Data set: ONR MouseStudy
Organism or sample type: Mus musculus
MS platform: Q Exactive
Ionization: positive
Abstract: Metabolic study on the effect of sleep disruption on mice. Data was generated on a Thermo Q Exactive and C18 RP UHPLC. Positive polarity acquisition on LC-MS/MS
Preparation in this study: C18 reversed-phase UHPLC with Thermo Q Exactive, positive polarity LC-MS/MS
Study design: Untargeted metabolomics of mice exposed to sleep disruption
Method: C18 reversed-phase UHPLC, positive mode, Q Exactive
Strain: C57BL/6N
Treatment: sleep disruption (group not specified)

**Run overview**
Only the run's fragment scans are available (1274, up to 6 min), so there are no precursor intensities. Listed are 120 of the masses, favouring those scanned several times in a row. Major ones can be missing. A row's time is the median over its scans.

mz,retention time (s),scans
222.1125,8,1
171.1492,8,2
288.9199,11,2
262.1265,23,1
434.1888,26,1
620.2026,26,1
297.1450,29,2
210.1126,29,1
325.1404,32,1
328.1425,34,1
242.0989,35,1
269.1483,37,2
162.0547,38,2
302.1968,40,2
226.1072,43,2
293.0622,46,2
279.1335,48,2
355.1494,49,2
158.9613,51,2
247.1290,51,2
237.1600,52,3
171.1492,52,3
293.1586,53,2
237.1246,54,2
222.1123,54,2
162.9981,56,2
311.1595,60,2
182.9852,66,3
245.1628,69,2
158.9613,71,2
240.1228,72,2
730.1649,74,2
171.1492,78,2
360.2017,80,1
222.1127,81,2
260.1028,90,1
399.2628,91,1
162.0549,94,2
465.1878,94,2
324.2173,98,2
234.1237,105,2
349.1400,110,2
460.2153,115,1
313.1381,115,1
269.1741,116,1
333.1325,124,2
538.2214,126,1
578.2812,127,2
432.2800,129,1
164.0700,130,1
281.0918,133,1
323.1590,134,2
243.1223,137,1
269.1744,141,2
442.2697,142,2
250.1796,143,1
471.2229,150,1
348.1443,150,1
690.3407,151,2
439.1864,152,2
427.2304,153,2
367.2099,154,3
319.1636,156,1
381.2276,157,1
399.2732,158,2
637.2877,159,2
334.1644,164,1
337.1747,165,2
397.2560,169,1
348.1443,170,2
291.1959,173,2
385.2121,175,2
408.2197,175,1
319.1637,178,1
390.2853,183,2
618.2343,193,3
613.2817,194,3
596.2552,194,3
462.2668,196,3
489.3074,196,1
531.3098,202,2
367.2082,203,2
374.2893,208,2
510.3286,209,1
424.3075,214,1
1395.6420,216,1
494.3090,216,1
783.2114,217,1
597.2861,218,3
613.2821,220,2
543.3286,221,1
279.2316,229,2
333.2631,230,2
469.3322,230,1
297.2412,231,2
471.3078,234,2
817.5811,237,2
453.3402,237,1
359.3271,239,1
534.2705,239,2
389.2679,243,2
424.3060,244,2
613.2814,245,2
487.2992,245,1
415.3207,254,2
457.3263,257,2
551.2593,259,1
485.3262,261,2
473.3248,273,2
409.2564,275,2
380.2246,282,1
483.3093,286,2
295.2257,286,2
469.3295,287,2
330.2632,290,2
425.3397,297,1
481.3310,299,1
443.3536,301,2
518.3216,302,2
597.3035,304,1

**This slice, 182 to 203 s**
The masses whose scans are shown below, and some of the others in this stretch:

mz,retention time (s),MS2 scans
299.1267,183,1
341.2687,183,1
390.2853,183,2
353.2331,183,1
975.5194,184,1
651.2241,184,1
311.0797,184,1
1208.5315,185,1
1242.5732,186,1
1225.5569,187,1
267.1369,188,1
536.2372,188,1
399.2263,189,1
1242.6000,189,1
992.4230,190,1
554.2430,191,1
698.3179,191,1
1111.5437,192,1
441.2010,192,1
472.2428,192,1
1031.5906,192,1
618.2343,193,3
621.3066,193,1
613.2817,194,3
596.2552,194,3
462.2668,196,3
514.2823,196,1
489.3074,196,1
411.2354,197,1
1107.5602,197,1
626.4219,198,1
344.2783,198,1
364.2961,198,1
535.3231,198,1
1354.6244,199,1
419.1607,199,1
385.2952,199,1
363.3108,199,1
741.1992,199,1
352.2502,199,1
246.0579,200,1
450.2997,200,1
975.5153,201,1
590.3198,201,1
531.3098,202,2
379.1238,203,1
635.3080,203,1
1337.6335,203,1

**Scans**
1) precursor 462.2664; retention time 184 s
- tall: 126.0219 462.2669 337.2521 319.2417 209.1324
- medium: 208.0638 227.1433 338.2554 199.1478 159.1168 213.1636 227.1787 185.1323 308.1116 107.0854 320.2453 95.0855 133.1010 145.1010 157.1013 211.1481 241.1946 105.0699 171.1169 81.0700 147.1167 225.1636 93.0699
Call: Tentative composition C26H40NO4S+. Confidence 0.64.
Peak formulas, by exact mass:
81.0700: C6H9+
93.0699: C7H9+
95.0855: C7H11+
105.0699: C8H9+
107.0854: C8H11+
126.0219: C2H8NO3S+
133.1010: C10H13+
145.1010: C11H13+
147.1167: C11H15+
157.1013: C12H13+
159.1168: C12H15+
171.1169: C13H15+
185.1323: C14H17+
199.1478: C15H19+
208.0638: C7H14NO4S+
209.1324: C16H17+
211.1481: C16H19+
213.1636: C16H21+
225.1636: C17H21+
227.1433: C16H19O+
227.1787: C17H23+
241.1946: C18H25+
319.2417: C24H31+
337.2521: C24H33O+
462.2669: C26H40NO4S+ (precursor)

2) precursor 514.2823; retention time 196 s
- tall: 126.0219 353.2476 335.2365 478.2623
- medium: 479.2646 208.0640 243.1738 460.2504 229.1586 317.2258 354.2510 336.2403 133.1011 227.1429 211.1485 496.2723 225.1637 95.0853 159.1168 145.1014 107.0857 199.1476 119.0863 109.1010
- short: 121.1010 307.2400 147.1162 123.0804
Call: Tentatively 7-oxo-taurodeoxycholate, CC(CCC(=O)NCCS(=O)(=O)O)C1CCC2C3C(=O)CC4CC(O)CCC4(C)C3CC(O)C12C (C26H43NO7S, [M+H]+). Confidence 0.52. Class: Steroids and steroid derivatives.
Candidates for C26H43NO7S [M+H]+, with the chance of each:
7-oxo-taurodeoxycholate, CC(CCC(=O)NCCS(=O)(=O)O)C1CCC2C3C(=O)CC4CC(O)CCC4(C)C3CC(O)C12C: 0.52
other: 0.48
Peak formulas, by exact mass:
95.0853: C7H11+
107.0857: C8H11+
109.1010: C8H13+
119.0863: C9H11+
123.0804: C8H11O+
126.0219: C2H8NO3S+
133.1011: C10H13+
145.1014: C11H13+
147.1162: C11H15+
159.1168: C12H15+
199.1476: C15H19+
208.0640: C7H14NO4S+
211.1485: C16H19+
225.1637: C17H21+
227.1429: C16H19O+
229.1586: C16H21O+
243.1738: C17H23O+
307.2400: C23H31+
317.2258: C24H29+
335.2365: C24H31O+
353.2476: C24H33O2+
460.2504: C26H38NO4S+ loss of 3 H2O
478.2623: C26H40NO5S+ loss of 2 H2O
496.2723: C26H42NO6S+ loss of H2O

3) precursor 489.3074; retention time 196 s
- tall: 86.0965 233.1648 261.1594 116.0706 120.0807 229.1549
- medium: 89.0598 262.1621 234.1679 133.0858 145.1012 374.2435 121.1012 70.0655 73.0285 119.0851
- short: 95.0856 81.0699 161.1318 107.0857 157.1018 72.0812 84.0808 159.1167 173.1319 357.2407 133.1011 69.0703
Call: Likely formula C26H40N4O5 ([M+H]+, ion C26H41N4O5+). Confidence 0.96. Class: Polypeptides.
Candidates for C26H40N4O5 [M+H]+, with the chance of each:
CCC(C)C(N)C(=O)NC(Cc1ccccc1)C(=O)NC(C(=O)N1CCCC1C(=O)O)C(C)CC (in silico): 0.09
CCC(C)C(N)C(=O)NC(Cc1ccccc1)C(=O)NC(CC(C)C)C(=O)N1CCCC1C(=O)O (in silico): 0.03
CCC(C)C(NC(=O)C(Cc1ccccc1)NC(=O)C(N)CC(C)C)C(=O)N1CCCC1C(=O)O (in silico): 0.03
other: 0.85
Peak formulas, by exact mass:
70.0655: C4H8N+
73.0285: C3H5O2+
86.0965: C5H12N+
116.0706: C5H10NO2+
119.0851: C9H11+
120.0807: C8H10N+
145.1012: C11H13+
229.1549: C11H21N2O3+
233.1648: C14H21N2O+
261.1594: C15H21N2O2+
374.2435: C21H32N3O3+

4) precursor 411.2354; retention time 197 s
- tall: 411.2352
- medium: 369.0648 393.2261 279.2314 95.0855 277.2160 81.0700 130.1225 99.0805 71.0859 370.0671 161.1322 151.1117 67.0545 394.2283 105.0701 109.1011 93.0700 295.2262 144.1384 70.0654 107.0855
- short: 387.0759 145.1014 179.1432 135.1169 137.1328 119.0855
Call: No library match. Formula: undetermined. Precursor loses H2O to 393.2261. Low-mass fragments fit 161.1322 C12H17+, 145.1014 C11H13+, 137.1328 C10H17+, 135.1169 C10H15+, 119.0855 C9H11+, 109.1011 C8H13+, 107.0855 C8H11+, 105.0701 C8H9+, 95.0855 C7H11+, 93.0700 C7H9+, 81.0700 C6H9+, 71.0859 C5H11+, 70.0654 C4H8N+, 67.0545 C5H7+.

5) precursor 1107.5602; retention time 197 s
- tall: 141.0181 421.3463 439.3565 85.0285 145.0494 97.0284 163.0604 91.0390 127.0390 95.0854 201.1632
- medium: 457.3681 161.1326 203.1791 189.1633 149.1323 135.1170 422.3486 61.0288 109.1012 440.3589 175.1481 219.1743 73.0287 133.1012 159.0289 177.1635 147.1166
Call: [M+H]+ of C53H86O24; a weak lead is CC1(C)CC2C3=CCC4C5(C)CCC(OC6OC(C(=O)O)C(O)C(O)C6OC6OC(CO)C(O)C(O)C6OC6OC(CO)C(O)C(O)C6O)C(C)(CO)C5CCC4(C)C3(C)CCC2(C)C(OC2OCC(O)C(O)C2O)C1O or something close to it. Confidence 0.53. Class: Prenol lipids.
Peak formulas, by exact mass:
61.0288: C2H5O2+
73.0287: C3H5O2+
85.0285: C4H5O2+
91.0390: C3H7O3+
95.0854: C7H11+
97.0284: C5H5O2+
109.1012: C8H13+
127.0390: C6H7O3+
133.1012: C10H13+
135.1170: C10H15+
141.0181: C6H5O4+
145.0494: C6H9O4+
147.1166: C11H15+
149.1323: C11H17+
159.0289: C6H7O5+
161.1326: C12H17+
163.0604: C6H11O5+
175.1481: C13H19+
177.1635: C13H21+
189.1633: C14H21+
201.1632: C15H21+
203.1791: C15H23+
219.1743: C15H23O+
421.3463: C30H45O+
439.3565: C30H47O2+
457.3681: C30H49O3+

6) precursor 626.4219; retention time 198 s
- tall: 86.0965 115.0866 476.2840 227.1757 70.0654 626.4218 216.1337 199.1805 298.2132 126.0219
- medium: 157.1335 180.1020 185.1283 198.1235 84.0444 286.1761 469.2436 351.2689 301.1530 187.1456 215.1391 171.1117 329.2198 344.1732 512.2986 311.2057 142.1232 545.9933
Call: Likely formula C30H55N7O7 ([M+H]+, ion C30H56N7O7+). Confidence 0.70.
Peak formulas, by exact mass:
70.0654: C4H8N+
84.0444: C4H6NO+
86.0965: C5H12N+
115.0866: C5H11N2O+
142.1232: C8H16NO+
157.1335: C8H17N2O+
180.1020: C10H14NO2+
185.1283: C9H17N2O2+
198.1235: C9H16N3O2+
199.1805: C11H23N2O+
215.1391: C10H19N2O3+
216.1337: C9H18N3O3+
227.1757: C12H23N2O2+
298.2132: C15H28N3O3+
351.2689: C14H35N6O4+
469.2436: C20H33N6O7+
476.2840: C19H38N7O7+
626.4218: C30H56N7O7+ (precursor)

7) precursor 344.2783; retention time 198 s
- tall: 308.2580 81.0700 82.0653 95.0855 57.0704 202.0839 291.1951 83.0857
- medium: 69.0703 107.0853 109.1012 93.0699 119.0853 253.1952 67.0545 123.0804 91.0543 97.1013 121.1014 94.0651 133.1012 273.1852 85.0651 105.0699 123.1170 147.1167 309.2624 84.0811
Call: Ion formula C19H38NO4+; adduct and structure open. Confidence 0.98.
Peak formulas, by exact mass:
57.0704: C4H9+
67.0545: C5H7+
69.0703: C5H9+
81.0700: C6H9+
82.0653: C5H8N+
83.0857: C6H11+
84.0811: C5H10N+
85.0651: C5H9O+
91.0543: C7H7+
93.0699: C7H9+
94.0651: C6H8N+
95.0855: C7H11+
97.1013: C7H13+
105.0699: C8H9+
107.0853: C8H11+
109.1012: C8H13+
119.0853: C9H11+
123.0804: C8H11O+
123.1170: C9H15+
133.1012: C10H13+
147.1167: C11H15+
308.2580: C19H34NO2+ loss of 2 H2O

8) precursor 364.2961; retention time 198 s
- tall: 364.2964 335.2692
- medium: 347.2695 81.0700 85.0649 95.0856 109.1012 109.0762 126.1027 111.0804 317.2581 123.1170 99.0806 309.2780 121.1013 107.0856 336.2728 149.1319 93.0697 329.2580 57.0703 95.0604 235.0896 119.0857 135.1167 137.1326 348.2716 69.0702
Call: Ion formula C21H38N3O2+; adduct and structure open. A better scan would help confirm this. Confidence 0.92.
Peak formulas, by exact mass:
57.0703: C4H9+
69.0702: C5H9+
81.0700: C6H9+
85.0649: C5H9O+
93.0697: C7H9+
95.0604: C5H7N2+
95.0856: C7H11+
99.0806: C6H11O+
107.0856: C8H11+
109.0762: C6H9N2+
109.1012: C8H13+
111.0804: C7H11O+
119.0857: C9H11+
123.1170: C9H15+
126.1027: C6H12N3+
135.1167: C10H15+
137.1326: C10H17+
149.1319: C11H17+
309.2780: C20H37O2+ loss of CHN3
317.2581: C20H33N2O+ loss of CH5NO
329.2580: C21H33N2O+ loss of H2O + NH3
335.2692: C20H35N2O2+ loss of CH3N
347.2695: C21H35N2O2+ loss of NH3
364.2964: C21H38N3O2+ (precursor)

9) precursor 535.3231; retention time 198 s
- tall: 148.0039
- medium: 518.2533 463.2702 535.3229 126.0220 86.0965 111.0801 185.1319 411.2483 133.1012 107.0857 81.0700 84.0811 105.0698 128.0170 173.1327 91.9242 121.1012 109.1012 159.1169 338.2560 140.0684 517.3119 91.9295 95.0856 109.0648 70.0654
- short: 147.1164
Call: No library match. Formula: undetermined. Low-mass fragments fit 173.1327 C13H17+, 159.1169 C12H15+, 133.1012 C10H13+, 109.1012 C8H13+, 107.0857 C8H11+, 105.0698 C8H9+, 95.0856 C7H11+, 86.0965 C5H12N+, 84.0811 C5H10N+, 81.0700 C6H9+, 70.0654 C4H8N+.

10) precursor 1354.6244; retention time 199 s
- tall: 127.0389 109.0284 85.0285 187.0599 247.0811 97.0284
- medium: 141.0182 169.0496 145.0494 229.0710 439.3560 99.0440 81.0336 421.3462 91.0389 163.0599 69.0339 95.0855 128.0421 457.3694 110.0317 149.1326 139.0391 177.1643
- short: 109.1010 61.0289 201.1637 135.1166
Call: Tentative composition C63H101O31+. The selected precursor is its M+1 isotope peak. Confidence 0.71.

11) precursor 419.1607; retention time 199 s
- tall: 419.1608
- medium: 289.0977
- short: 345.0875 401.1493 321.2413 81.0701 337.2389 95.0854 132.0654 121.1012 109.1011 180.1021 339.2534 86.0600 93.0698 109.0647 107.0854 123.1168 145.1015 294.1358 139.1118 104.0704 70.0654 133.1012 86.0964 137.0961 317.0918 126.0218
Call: Likely formula C19H28N2O5S ([M+Na]+, ion C19H28N2NaO5S+). Another ion of the same compound would help confirm this. Confidence 0.82.
Peak formulas, by exact mass:
70.0654: C4H8N+
81.0701: C6H9+
86.0600: C4H8NO+
86.0964: C5H12N+
93.0698: C7H9+
95.0854: C7H11+
104.0704: C4H10NO2+
107.0854: C8H11+
109.0647: C7H9O+
109.1011: C8H13+
123.1168: C9H15+
126.0218: C2H8NO3S+
132.0654: C5H10NO3+
133.1012: C10H13+
137.0961: C9H13O+
139.1118: C9H15O+
145.1015: C11H13+
180.1021: C10H14NO2+
289.0977: C13H18N2NaO2S+
317.0918: C14H18N2NaO3S+
345.0875: C15H18N2NaO4S+ loss of C4H10O
401.1493: C19H26N2NaO4S+ loss of H2O
419.1608: C19H28N2NaO5S+ (precursor)

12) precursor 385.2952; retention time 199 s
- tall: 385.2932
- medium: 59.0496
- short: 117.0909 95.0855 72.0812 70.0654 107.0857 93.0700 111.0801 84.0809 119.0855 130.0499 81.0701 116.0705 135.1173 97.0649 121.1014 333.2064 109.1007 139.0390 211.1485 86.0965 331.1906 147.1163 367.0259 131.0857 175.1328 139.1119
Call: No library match. Formula candidates: C23H37N4O+, score 0.08. Low-mass fragments fit 147.1163 C11H15+, 135.1173 C10H15+, 131.0857 C10H11+, 130.0499 C5H8NO3+, 119.0855 C9H11+, 116.0705 C5H10NO2+, 107.0857 C8H11+, 95.0855 C7H11+, 93.0700 C7H9+, 86.0965 C5H12N+, 84.0809 C5H10N+, 81.0701 C6H9+, 72.0812 C4H10N+, 70.0654 C4H8N+, 59.0496 C3H7O+.

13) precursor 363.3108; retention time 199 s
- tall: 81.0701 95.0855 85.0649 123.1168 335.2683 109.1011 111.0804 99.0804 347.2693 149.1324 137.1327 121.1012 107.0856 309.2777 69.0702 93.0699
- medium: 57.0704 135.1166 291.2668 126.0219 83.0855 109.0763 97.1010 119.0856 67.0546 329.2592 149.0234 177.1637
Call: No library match. Formula: undetermined. Precursor loses 3 H2O to 309.2777. Low-mass fragments fit 149.1324 C11H17+, 137.1327 C10H17+, 135.1166 C10H15+, 123.1168 C9H15+, 119.0856 C9H11+, 109.1011 C8H13+, 109.0763 C6H9N2+, 107.0856 C8H11+, 97.1010 C7H13+, 95.0855 C7H11+, 93.0699 C7H9+, 83.0855 C6H11+, 81.0701 C6H9+, 69.0702 C5H9+, 67.0546 C5H7+, 57.0704 C4H9+.

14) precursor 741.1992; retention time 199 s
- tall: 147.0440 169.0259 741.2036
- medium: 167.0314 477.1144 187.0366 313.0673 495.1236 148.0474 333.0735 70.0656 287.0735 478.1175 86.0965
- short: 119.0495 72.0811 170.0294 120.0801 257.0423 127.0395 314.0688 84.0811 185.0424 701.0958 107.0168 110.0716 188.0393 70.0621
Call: [M+Na]+ of C34H38O17; a weak lead is CC(=O)OCC1(OC2OC(CO)C(O)C(O)C2OC(C)=O)OC(COC(=O)C=Cc2ccc(O)cc2)C(O)C1OC(=O)C=Cc1ccc(O)cc1 or something close to it. Confidence 0.52.
Peak formulas, by exact mass:
147.0440: C9H7O2+
167.0314: C6H8NaO4+
169.0259: C9H6NaO2+
187.0366: C9H8NaO3+
287.0735: C10H16NaO8+
313.0673: C15H14NaO6+
495.1236: C24H24NaO10+
741.2036: C34H38NaO17+ (precursor)

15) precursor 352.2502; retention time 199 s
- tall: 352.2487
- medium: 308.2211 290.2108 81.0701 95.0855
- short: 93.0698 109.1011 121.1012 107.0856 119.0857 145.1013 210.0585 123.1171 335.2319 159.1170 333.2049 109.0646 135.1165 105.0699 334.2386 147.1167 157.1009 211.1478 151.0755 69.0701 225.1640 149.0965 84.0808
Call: Tentative composition C20H34NO4+. Confidence 0.80.
Peak formulas, by exact mass:
69.0701: C5H9+
81.0701: C6H9+
84.0808: C5H10N+
93.0698: C7H9+
95.0855: C7H11+
105.0699: C8H9+
107.0856: C8H11+
109.0646: C7H9O+
109.1011: C8H13+
119.0857: C9H11+
123.1171: C9H15+
135.1165: C10H15+
145.1013: C11H13+
147.1167: C11H15+
149.0965: C10H13O+
151.0755: C9H11O2+
157.1009: C12H13+
159.1170: C12H15+
225.1640: C17H21+
290.2108: C18H28NO2+ loss of C2H6O2
308.2211: C18H30NO3+ loss of C2H4O
334.2386: C20H32NO3+ loss of H2O
352.2487: C20H34NO4+ (precursor)

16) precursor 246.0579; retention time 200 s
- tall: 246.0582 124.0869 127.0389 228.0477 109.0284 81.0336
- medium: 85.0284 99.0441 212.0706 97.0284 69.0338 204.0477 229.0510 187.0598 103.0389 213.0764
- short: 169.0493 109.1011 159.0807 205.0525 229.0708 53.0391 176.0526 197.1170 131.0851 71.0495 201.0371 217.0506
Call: Likely formula C13H11NO2S ([M+H]+, ion C13H12NO2S+). Confidence 0.79.
Peak formulas, by exact mass:
69.0338: C4H5O+
81.0336: C5H5O+
85.0284: C4H5O2+
97.0284: C5H5O2+
99.0441: C5H7O2+
109.0284: C6H5O2+
159.0807: C11H11O+ loss of C2HNOS
204.0477: C11H10NOS+ loss of C2H2O
212.0706: C13H10NO2+ loss of H2S
228.0477: C13H10NOS+ loss of H2O
246.0582: C13H12NO2S+ (precursor)

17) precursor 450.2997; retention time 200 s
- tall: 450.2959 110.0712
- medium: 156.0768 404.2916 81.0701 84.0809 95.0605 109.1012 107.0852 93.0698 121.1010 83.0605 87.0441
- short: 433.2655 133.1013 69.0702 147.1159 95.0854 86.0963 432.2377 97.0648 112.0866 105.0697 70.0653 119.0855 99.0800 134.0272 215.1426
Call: Tentative composition C24H40N3O5+. Confidence 0.58.
Peak formulas, by exact mass:
69.0702: C5H9+
70.0653: C4H8N+
81.0701: C6H9+
83.0605: C4H7N2+
84.0809: C5H10N+
86.0963: C5H12N+
87.0441: C4H7O2+
93.0698: C7H9+
95.0605: C5H7N2+
95.0854: C7H11+
97.0648: C6H9O+
99.0800: C6H11O+
105.0697: C8H9+
107.0852: C8H11+
109.1012: C8H13+
110.0712: C5H8N3+
112.0866: C5H10N3+
119.0855: C9H11+
133.1013: C10H13+
147.1159: C11H15+
156.0768: C6H10N3O2+
215.1426: C15H19O+
404.2916: C23H38N3O3+ loss of CH2O2
450.2959: C24H40N3O5+ (precursor)

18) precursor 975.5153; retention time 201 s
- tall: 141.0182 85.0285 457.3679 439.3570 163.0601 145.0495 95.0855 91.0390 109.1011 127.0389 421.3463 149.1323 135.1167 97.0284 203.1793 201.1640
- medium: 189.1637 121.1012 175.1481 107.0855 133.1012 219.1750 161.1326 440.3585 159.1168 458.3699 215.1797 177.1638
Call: Ion formula C48H79O20+; adduct and structure open. Confidence 1.00.
Peak formulas, by exact mass:
85.0285: C4H5O2+
91.0390: C3H7O3+
95.0855: C7H11+
97.0284: C5H5O2+
107.0855: C8H11+
109.1011: C8H13+
127.0389: C6H7O3+
133.1012: C10H13+
135.1167: C10H15+
141.0182: C6H5O4+
145.0495: C6H9O4+
149.1323: C11H17+
159.1168: C12H15+
161.1326: C12H17+
163.0601: C6H11O5+
175.1481: C13H19+
177.1638: C13H21+
189.1637: C14H21+
201.1640: C15H21+
203.1793: C15H23+
215.1797: C16H23+
219.1750: C15H23O+
421.3463: C30H45O+
439.3570: C30H47O2+
457.3679: C30H49O3+

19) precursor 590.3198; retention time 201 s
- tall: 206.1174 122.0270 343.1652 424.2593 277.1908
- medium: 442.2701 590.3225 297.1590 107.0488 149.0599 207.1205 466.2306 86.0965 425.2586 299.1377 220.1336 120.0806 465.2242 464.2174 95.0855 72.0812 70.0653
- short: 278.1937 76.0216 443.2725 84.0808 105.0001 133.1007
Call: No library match. Formula: undetermined. Low-mass fragments fit 120.0806 C8H10N+, 95.0855 C7H11+, 86.0965 C5H12N+, 72.0812 C4H10N+, 70.0653 C4H8N+.

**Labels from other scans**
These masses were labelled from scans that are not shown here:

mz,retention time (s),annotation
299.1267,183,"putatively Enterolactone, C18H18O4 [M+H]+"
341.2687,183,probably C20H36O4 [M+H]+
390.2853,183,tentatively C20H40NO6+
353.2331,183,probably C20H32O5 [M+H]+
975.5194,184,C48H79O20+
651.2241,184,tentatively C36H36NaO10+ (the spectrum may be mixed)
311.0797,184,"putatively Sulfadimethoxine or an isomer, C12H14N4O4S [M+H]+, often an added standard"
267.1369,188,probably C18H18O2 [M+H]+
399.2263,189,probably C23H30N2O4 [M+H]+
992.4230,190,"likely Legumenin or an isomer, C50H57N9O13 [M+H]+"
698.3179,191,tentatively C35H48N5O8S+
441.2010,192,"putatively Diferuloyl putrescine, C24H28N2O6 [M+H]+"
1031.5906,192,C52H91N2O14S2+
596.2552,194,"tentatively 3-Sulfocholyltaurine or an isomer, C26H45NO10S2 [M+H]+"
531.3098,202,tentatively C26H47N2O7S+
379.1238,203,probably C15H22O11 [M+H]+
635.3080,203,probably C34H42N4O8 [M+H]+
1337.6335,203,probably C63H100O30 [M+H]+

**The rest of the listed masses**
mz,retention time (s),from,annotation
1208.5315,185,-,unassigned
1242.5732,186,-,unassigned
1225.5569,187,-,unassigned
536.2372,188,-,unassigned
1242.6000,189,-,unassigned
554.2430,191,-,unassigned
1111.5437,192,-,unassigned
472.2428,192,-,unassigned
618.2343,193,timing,probably [M+Na]+ of the molecule that gives 596.2552 (tentatively 3-Sulfocholyltaurine or an isomer)
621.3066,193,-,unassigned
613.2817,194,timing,probably [M+NH4]+ of the molecule that gives 596.2552 (tentatively 3-Sulfocholyltaurine or an isomer)
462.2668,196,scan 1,tentatively C26H40NO4S+
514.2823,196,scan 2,"tentatively 7-oxo-taurodeoxycholate, C26H43NO7S [M+H]+"
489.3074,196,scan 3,probably C26H40N4O5 [M+H]+
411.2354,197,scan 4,unassigned
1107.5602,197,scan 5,"tentatively CC1(C)CC2C3=CCC4C5(C)CCC(OC6OC(C(=O)O)C(O)C(O)C6OC6OC(CO)C(O)C(O)C6OC6OC(CO)C(O)C(O)C6O)C(C)(CO)C5CCC4(C)C3(C)CCC2(C)C(OC2OCC(O)C(O)C2O)C1O or an isomer, C53H86O24 [M+H]+"
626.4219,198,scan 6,probably C30H55N7O7 [M+H]+
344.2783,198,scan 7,C19H38NO4+
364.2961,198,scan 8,probably C21H38N3O2+
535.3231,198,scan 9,unassigned
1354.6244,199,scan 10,perhaps an isotope peak of C63H101O31+
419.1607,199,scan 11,probably C19H28N2O5S [M+Na]+
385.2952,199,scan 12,unassigned
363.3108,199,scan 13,unassigned
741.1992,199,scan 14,"tentatively CC(=O)OCC1(OC2OC(CO)C(O)C(O)C2OC(C)=O)OC(COC(=O)C=Cc2ccc(O)cc2)C(O)C1OC(=O)C=Cc1ccc(O)cc1 or an isomer, C34H38O17 [M+Na]+"
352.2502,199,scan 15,tentatively C20H34NO4+
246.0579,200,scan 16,probably C13H11NO2S [M+H]+
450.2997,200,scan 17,tentatively C24H40N3O5+
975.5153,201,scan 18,C48H79O20+
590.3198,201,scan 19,unassigned

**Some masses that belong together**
- At 194 s, 3 masses probably come from one molecule, tentatively 3-Sulfocholyltaurine or an isomer (C26H45NO10S2): 596.2552 [M+H]+, 618.2343 [M+Na]+ and 613.2817 [M+NH4]+.